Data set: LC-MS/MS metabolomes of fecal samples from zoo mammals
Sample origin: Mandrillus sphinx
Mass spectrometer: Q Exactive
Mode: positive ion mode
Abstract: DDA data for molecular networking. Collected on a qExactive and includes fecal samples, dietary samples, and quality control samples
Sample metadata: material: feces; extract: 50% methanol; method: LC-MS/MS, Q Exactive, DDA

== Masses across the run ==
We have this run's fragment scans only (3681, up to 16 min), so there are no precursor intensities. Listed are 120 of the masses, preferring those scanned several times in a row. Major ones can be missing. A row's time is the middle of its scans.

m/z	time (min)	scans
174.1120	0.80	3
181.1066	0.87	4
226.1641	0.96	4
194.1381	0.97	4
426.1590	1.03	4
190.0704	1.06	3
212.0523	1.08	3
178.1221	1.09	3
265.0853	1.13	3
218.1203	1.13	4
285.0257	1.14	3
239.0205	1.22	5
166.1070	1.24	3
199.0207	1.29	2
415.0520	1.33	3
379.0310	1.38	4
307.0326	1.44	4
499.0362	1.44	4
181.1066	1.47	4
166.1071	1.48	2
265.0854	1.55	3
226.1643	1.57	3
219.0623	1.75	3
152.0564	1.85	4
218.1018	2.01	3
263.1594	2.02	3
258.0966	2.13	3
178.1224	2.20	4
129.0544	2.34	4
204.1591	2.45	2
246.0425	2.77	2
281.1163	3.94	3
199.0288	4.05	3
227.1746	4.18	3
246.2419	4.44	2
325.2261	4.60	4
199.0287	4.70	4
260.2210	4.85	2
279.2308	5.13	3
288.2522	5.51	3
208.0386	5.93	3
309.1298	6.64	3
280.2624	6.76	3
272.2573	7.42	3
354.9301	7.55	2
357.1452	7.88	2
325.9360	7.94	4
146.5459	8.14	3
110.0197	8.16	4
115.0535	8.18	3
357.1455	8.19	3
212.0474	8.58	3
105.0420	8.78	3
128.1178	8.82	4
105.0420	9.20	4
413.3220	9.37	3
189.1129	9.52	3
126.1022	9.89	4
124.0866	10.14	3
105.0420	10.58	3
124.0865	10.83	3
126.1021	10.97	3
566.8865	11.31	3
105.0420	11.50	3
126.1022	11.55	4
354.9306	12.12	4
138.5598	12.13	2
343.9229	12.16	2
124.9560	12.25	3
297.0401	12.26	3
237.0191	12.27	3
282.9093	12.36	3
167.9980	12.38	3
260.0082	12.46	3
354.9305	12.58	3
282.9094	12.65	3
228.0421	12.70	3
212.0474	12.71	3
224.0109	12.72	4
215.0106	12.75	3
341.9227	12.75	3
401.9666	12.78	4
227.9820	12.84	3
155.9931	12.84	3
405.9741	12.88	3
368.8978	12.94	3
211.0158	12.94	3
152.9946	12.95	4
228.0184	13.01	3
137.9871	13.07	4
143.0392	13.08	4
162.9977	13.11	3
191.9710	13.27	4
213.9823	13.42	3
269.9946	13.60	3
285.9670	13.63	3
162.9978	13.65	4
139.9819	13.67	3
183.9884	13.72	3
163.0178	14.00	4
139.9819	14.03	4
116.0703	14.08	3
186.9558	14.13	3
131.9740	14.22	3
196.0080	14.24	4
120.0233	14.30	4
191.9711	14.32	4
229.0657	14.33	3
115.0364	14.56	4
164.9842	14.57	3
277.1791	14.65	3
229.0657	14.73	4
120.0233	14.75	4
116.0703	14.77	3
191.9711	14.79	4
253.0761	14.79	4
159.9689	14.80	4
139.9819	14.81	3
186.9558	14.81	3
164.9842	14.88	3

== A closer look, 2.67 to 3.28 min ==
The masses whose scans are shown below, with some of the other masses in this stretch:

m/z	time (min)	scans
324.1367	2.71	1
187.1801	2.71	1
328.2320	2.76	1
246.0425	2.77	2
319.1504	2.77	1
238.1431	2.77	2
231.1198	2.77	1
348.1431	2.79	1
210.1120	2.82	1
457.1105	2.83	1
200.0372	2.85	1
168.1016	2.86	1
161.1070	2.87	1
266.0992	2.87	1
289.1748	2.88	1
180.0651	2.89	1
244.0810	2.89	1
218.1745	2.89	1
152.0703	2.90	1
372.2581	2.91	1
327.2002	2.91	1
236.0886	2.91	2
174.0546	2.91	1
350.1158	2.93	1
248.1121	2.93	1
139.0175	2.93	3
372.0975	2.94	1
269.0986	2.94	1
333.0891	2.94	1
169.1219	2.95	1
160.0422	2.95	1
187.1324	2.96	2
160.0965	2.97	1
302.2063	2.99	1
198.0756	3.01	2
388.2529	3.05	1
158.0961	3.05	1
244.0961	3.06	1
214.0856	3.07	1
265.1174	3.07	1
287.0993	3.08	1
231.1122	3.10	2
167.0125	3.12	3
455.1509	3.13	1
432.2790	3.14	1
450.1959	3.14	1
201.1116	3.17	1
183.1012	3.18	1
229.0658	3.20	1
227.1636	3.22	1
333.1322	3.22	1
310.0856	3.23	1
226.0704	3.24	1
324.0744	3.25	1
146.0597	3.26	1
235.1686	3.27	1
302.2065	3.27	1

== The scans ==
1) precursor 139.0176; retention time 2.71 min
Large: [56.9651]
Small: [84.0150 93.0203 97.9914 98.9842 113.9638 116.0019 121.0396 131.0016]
Reads as calcium adduct ion (CaC4H7N2O+). Confidence 0.92.

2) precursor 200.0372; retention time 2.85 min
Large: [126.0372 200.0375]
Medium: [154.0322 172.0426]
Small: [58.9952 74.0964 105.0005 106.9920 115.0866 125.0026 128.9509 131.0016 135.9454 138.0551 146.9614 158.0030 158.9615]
Ion formula probably C8H10NO3S+. Confidence 0.85.
Peaks: 58.9952 C2H3S+ | 105.0005 C3H5O2S+ loss of C5H5NO | 126.0372 C6H8NS+ loss of C2H2O3 | 154.0322 C7H8NOS+ loss of CH2O2 | 172.0426 C7H10NO2S+ loss of CO | 200.0375 C8H10NO3S+ (precursor)

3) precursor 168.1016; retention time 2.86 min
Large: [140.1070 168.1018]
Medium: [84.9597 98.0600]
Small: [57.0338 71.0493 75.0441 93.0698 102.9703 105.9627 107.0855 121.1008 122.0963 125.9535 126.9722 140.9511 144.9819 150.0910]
Ion formula probably C9H14NO2+. Confidence 0.69.
Peaks: 57.0338 C3H5O+ | 71.0493 C4H7O+ loss of C5H7NO | 75.0441 C3H7O2+ loss of C6H7N | 98.0600 C5H8NO+ loss of C4H6O | 107.0855 C8H11+ loss of CH3NO2 | 122.0963 C8H12N+ loss of CH2O2 | 140.1070 C8H14NO+ loss of CO | 150.0910 C9H12NO+ loss of H2O | 168.1018 C9H14NO2+ (precursor)

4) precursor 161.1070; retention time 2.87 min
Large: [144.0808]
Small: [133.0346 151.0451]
[M+H]+ of C10H12N2, probably Tryptamine, NCCc1c[nH]c2ccccc12. Confidence 0.73.
Possible structures for C10H12N2 [M+H]+ (probability): 73% Tryptamine, NCCc1c[nH]c2ccccc12 | 27% not listed
Peaks: 144.0808 C10H10N+ loss of NH3

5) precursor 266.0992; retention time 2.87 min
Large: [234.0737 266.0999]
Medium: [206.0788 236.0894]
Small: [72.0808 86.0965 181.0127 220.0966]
Ion formula probably C11H17NNaO5+. Confidence 0.67.
Peaks: 86.0965 C5H12N+ | 206.0788 C9H13NNaO3+ loss of C2H4O2 | 234.0737 C10H13NNaO4+ loss of CH4O | 236.0894 C10H15NNaO4+ loss of CH2O | 266.0999 C11H17NNaO5+ (precursor)

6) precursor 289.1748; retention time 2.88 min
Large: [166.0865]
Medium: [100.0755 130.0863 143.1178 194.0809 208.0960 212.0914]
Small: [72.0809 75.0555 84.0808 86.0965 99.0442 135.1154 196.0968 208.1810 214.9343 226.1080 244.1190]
Likely formula C13H24N2O5 ([M+H]+, ion C13H25N2O5+). A better scan would help confirm this. Confidence 0.82.
Peaks: 72.0809 C4H10N+ | 84.0808 C5H10N+ | 86.0965 C5H12N+ | 99.0442 C5H7O2+ | 100.0755 C5H10NO+ | 130.0863 C6H12NO2+ | 143.1178 C7H15N2O+ | 194.0809 C10H12NO3+ | 196.0968 C10H14NO3+ | 208.0960 C11H14NO3+ | 212.0914 C10H14NO4+ | 226.1080 C11H16NO4+

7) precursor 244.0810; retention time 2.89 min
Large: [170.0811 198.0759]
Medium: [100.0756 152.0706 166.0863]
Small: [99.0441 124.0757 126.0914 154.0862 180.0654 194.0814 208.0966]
Likely formula C10H13NO6 ([M+H]+, ion C10H14NO6+). Confidence 0.87.
Peaks: 100.0756 C5H10NO+ | 124.0757 C7H10NO+ | 126.0914 C7H12NO+ | 152.0706 C8H10NO2+ loss of C2H4O4 | 154.0862 C8H12NO2+ loss of C2H2O4 | 166.0863 C9H12NO2+ loss of CH2O4 | 170.0811 C8H12NO3+ loss of C2H2O3 | 180.0654 C9H10NO3+ loss of CH2O2 + H2O | 198.0759 C9H12NO4+ loss of CH2O2

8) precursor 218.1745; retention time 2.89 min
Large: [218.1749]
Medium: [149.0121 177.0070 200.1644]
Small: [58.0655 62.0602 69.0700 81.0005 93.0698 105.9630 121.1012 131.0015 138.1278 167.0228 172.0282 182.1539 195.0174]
Tentatively 9-(2-hydroxyethylamino)nonanoic acid, O=C(O)CCCCCCCCNCCO (C11H23NO3, [M+H]+).

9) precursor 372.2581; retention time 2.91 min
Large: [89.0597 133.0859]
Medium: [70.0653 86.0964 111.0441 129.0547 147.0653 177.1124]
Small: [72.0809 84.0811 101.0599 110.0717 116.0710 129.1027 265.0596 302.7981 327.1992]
The ion is C16H38NO8+. Confidence 0.97. Likely class: Organooxygen compounds. A better scan would help confirm this.
Peaks: 89.0597 C4H9O2+ | 101.0599 C5H9O2+ | 111.0441 C6H7O2+ | 129.0547 C6H9O3+ | 133.0859 C6H13O3+ | 147.0653 C6H11O4+ | 177.1124 C8H17O4+

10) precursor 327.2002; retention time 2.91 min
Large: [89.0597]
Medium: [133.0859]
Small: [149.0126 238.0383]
[M+H]+ of C14H30O8, probably heptaethylene glycol, OCCOCCOCCOCCOCCOCCOCCO. Confidence 0.84.
Possible structures for C14H30O8 [M+H]+ (probability): 84% heptaethylene glycol, OCCOCCOCCOCCOCCOCCOCCO | 16% not listed
Peaks: 89.0597 C4H9O2+ (*CCOCCO) | 133.0859 C6H13O3+ (*CCOCCOCCO)

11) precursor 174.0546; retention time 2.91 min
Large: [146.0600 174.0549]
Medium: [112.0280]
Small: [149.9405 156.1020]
Likely formula C10H7NO2 ([M+H]+, ion C10H8NO2+). Confidence 0.95.
Possible structures for C10H7NO2 [M+H]+ (probability): 47% 2-quinolinecarboxylic acid, O=C(O)c1ccc2ccccc2n1 | 53% not listed
Peaks: 146.0600 C9H8NO+ loss of CO | 174.0549 C10H8NO2+ (precursor)

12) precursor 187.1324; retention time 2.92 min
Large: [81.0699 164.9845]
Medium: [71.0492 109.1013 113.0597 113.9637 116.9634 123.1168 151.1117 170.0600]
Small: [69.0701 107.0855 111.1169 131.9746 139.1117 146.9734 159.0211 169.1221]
Ion formula probably C10H19O3+. Confidence 0.69.
Peaks: 69.0701 C5H9+ | 71.0492 C4H7O+ | 81.0699 C6H9+ | 107.0855 C8H11+ | 109.1013 C8H13+ loss of C2H6O3 | 111.1169 C8H15+ loss of C2H4O3 | 113.0597 C6H9O2+ loss of C4H10O | 123.1168 C9H15+ loss of CH2O2 + H2O | 139.1117 C9H15O+ loss of CH4O2 | 151.1117 C10H15O+ loss of 2 H2O | 169.1221 C10H17O2+ loss of H2O

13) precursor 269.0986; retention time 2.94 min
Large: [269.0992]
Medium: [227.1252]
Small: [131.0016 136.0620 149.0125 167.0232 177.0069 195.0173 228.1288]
Ion formula probably C11H18NaO6+. Another ion of the same compound would help confirm this.

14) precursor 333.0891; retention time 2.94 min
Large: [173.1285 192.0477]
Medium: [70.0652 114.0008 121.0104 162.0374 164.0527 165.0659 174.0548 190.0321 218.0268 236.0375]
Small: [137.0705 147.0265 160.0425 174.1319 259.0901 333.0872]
Ion formula probably C16H17N2O4S+. Confidence 0.50.
Possible structures for C16H18N2O5S [M+H-H2O]+ (probability): 10% CC1(C)SC2C(NC(=O)C(O)c3ccccc3)C(=O)N2C1C(=O)O | 90% not listed
Peaks: 70.0652 C4H8N+ | 114.0008 C4H4NOS+ | 121.0104 C7H5S+ | 137.0705 C7H9N2O+ | 147.0265 C9H7S+ | 160.0425 C6H10NO2S+ | 162.0374 C9H8NS+ | 164.0527 C9H10NS+ | 165.0659 C8H9N2O2+ | 174.0548 C10H8NO2+ | 190.0321 C10H8NOS+ | 192.0477 C10H10NOS+ | 218.0268 C11H8NO2S+ | 236.0375 C11H10NO3S+ loss of C5H7NO | 259.0901 C14H15N2OS+ loss of C2H2O3 | 333.0872 C16H17N2O4S+ (precursor)

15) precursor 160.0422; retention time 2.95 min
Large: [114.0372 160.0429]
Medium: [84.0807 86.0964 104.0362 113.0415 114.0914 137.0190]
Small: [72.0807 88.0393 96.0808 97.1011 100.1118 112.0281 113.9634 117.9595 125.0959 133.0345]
Ion formula probably C6H10NO2S+. Confidence 0.53.
Peaks: 72.0807 C4H10N+ loss of C2O2S | 84.0807 C5H10N+ loss of CO2S | 88.0393 C3H6NO2+ loss of C3H4S | 96.0808 C6H10N+ loss of O2S | 114.0372 C5H8NS+ loss of CH2O2 | 160.0429 C6H10NO2S+ (precursor)

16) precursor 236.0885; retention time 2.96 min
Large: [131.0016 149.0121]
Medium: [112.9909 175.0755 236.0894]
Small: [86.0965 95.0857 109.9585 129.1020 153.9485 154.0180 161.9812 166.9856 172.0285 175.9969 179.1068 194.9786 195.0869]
Ion formula probably C10H15NNaO4+. Another ion of the same compound would help confirm this. Some main peaks are unassigned, so the spectrum may be mixed.

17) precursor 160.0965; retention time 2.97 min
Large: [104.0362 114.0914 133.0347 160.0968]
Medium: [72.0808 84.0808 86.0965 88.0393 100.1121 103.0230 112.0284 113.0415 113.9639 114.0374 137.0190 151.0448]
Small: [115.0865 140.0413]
Likely formula C7H13NO3 ([M+H]+, ion C7H14NO3+).

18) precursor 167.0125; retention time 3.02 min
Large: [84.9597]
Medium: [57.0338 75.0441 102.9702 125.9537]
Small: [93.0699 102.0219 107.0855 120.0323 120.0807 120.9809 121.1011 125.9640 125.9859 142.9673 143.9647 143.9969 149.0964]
Likely inorganic or metal-containing ion. A better scan would help confirm this. Confidence 0.78.

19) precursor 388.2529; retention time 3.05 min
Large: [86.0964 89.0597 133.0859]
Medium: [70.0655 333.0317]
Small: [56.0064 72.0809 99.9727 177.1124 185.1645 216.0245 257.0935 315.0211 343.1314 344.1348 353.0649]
The ion is C16H38NO9+. Confidence 0.99.
Peaks: 89.0597 C4H9O2+ | 133.0859 C6H13O3+ | 177.1124 C8H17O4+

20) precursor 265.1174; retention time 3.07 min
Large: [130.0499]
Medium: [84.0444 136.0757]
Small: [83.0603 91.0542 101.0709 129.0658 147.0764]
Putatively Phenylacetylglutamine (C13H16N2O4, [M+H]+): N=C(O)CCC(N=C(O)Cc1ccccc1)C(=O)O.
Peaks: 83.0603 C4H7N2+ | 84.0444 C4H6NO+ | 91.0542 C7H7+ benzyl/tropylium | 101.0709 C4H9N2O+ | 129.0658 C5H9N2O2+ | 130.0499 C5H8NO3+ (*C(CCC(=N)O)C(=O)O) | 136.0757 C8H10NO+ (*N=C(O)Cc1ccccc1) | 147.0764 C5H11N2O3+

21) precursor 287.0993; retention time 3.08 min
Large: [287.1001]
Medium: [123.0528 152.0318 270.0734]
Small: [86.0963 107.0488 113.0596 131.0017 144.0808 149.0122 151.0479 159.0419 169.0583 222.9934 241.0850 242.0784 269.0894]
Elutes with scan 20, and together they fit one molecule, C13H16N2O4, as [M+H]+ there and [M+Na]+ here. [M+Na]+ of C13H16N2O4. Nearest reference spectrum Phenylacetylglutamine, N=C(O)CCC(N=C(O)Cc1ccccc1)C(=O)O; the fit is partial, so an isomer is as likely.
Peaks: 123.0528 C4H8N2NaO+ | 151.0479 C5H8N2NaO2+ | 152.0318 C5H7NNaO3+ | 169.0583 C5H10N2NaO3+ | 270.0734 C13H13NNaO4+ loss of NH3 | 287.1001 C13H16N2NaO4+ (precursor)

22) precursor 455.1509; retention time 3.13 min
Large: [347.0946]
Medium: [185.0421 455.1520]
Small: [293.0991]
Likely formula C19H28O11 ([M+Na]+, ion C19H28NaO11+). Confidence 0.98.
Possible structures for C19H28O11 [M+Na]+ (probability): 11% Cc1ccc(OC2OC(CO)C(O)C(O)C2OC2OC(CO)C(O)C(O)C2O)cc1 (in silico) | 5% OCC1OC(OC2C(CO)OC(OCc3ccccc3)C(O)C2O)C(O)C(O)C1O | 84% not listed
Peaks: 185.0421 C6H10NaO5+ | 293.0991 C13H18NaO6+ | 347.0946 C12H20NaO10+ | 455.1520 C19H28NaO11+ (precursor)

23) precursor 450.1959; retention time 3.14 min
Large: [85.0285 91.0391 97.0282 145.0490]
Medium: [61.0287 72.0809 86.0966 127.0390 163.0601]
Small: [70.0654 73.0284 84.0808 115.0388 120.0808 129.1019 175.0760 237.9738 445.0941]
Appears at about the same time as scan 22, and the two masses fit one molecule, C19H28O11, as [M+Na]+ there and [M+NH4]+ here. The ion is then C19H32NO11+.
Peaks: 61.0287 C2H5O2+ | 73.0284 C3H5O2+ | 85.0285 C4H5O2+ | 91.0391 C3H7O3+ | 97.0282 C5H5O2+ | 115.0388 C5H7O3+ | 127.0390 C6H7O3+ | 145.0490 C6H9O4+ | 163.0601 C6H11O5+ | 175.0760 C11H11O2+

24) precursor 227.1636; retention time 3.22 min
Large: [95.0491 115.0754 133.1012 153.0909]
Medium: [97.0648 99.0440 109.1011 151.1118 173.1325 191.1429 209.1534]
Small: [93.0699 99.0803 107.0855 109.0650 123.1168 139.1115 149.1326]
Likely formula C13H22O3 ([M+H]+, ion C13H23O3+). Confidence 0.90.
Peaks: 93.0699 C7H9+ | 95.0491 C6H7O+ | 97.0648 C6H9O+ | 99.0440 C5H7O2+ | 99.0803 C6H11O+ | 107.0855 C8H11+ | 109.0650 C7H9O+ | 109.1011 C8H13+ | 115.0754 C6H11O2+ | 123.1168 C9H15+ | 133.1012 C10H13+ | 139.1115 C9H15O+ loss of C4H8O2 | 149.1326 C11H17+ loss of C2H6O3 | 151.1118 C10H15O+ loss of C3H8O2 | 153.0909 C9H13O2+ loss of C4H10O | 173.1325 C13H17+ loss of 3 H2O | 191.1429 C13H19O+ loss of 2 H2O | 209.1534 C13H21O2+ loss of H2O

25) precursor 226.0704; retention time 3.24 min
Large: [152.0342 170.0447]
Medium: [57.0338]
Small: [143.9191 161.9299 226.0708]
Likely formula C10H11NO5 ([M+H]+, ion C10H12NO5+). Confidence 0.91.
Possible structures for C10H11NO5 [M+H]+ (probability): 19% 2,4-dihydroxy-3-(propanoylamino)benzoic acid, CCC(=O)Nc1c(O)ccc(C(=O)O)c1O | 81% not listed
Peaks: 57.0338 C3H5O+ | 152.0342 C7H6NO3+ loss of C3H6O2 | 170.0447 C7H8NO4+ loss of C3H4O | 226.0708 C10H12NO5+ (precursor)

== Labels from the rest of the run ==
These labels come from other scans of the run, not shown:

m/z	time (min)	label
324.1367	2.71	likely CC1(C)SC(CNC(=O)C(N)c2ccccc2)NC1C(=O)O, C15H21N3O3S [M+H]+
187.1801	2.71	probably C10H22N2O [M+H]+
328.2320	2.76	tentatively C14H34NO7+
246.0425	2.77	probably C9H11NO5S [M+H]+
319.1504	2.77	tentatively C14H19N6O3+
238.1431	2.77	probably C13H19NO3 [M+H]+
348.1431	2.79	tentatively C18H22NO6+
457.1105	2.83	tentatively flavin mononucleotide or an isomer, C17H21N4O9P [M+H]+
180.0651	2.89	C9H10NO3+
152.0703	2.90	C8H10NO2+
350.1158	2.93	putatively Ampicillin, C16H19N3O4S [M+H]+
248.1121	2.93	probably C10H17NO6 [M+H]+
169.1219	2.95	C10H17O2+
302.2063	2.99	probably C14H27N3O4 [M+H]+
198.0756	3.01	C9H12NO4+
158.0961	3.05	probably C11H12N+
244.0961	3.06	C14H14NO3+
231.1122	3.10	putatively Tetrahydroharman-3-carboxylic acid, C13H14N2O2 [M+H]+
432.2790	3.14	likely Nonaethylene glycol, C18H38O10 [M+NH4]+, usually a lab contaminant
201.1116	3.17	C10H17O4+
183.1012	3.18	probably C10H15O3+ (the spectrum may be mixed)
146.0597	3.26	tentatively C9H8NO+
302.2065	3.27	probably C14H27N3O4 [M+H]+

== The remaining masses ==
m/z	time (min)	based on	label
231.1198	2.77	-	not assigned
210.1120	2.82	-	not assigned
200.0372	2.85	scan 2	tentatively C8H10NO3S+
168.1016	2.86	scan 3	tentatively C9H14NO2+
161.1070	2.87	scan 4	likely Tryptamine, C10H12N2 [M+H]+
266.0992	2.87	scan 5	tentatively C11H17NNaO5+
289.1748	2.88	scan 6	probably C13H24N2O5 [M+H]+
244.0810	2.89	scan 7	probably C10H13NO6 [M+H]+
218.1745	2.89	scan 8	tentatively 9-(2-hydroxyethylamino)nonanoic acid, C11H23NO3 [M+H]+
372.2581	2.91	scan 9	probably C16H38NO8+
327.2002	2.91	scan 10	likely heptaethylene glycol, C14H30O8 [M+H]+, usually a lab contaminant
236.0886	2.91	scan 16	tentatively C10H15NNaO4+ (the spectrum may be mixed)
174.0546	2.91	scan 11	probably C10H7NO2 [M+H]+
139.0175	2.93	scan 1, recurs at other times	probably a calcium adduct ion (perhaps background, or a peak's tail)
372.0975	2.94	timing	probably [M+Na]+ of the molecule that gives 350.1158 (putatively Ampicillin)
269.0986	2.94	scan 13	tentatively C11H18NaO6+
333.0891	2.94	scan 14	tentatively C16H17N2O4S+
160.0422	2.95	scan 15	tentatively C6H10NO2S+
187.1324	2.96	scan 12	tentatively C10H19O3+
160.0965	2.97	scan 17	probably C7H13NO3 [M+H]+
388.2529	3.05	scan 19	C16H38NO9+
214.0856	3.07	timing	probably [M+H-NH3]+ of the molecule that gives 231.1122 (putatively Tetrahydroharman-3-carboxylic acid)
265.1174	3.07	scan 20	putatively Phenylacetylglutamine, C13H16N2O4 [M+H]+
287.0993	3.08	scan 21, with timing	probably [M+Na]+ of the molecule that gives 265.1174 (putatively Phenylacetylglutamine)
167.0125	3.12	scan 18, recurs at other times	probably an inorganic or metal-containing ion (perhaps background, or a peak's tail)
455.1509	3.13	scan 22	probably C19H28O11 [M+Na]+
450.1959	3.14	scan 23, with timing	probably [M+NH4]+ of the molecule that gives 455.1509 (C19H28O11)
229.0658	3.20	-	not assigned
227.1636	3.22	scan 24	probably C13H22O3 [M+H]+
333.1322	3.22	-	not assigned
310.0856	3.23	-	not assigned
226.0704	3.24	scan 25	probably C10H11NO5 [M+H]+
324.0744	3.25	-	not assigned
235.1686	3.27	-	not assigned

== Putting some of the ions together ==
- At 2.93 min, 2 masses probably come from one molecule, putatively Ampicillin (C16H19N3O4S): 350.1158 [M+H]+ and 372.0975 [M+Na]+.
- At 3.07 min, 2 masses probably come from one molecule, putatively Phenylacetylglutamine (C13H16N2O4): 265.1174 [M+H]+ and 287.0993 [M+Na]+.
- At 3.10 min, 2 masses probably come from one molecule, putatively Tetrahydroharman-3-carboxylic acid (C13H14N2O2): 231.1122 [M+H]+ and 214.0856 [M+H-NH3]+.
- At 3.13 min, 2 masses probably come from one molecule, C19H28O11: 455.1509 [M+Na]+ and 450.1959 [M+NH4]+.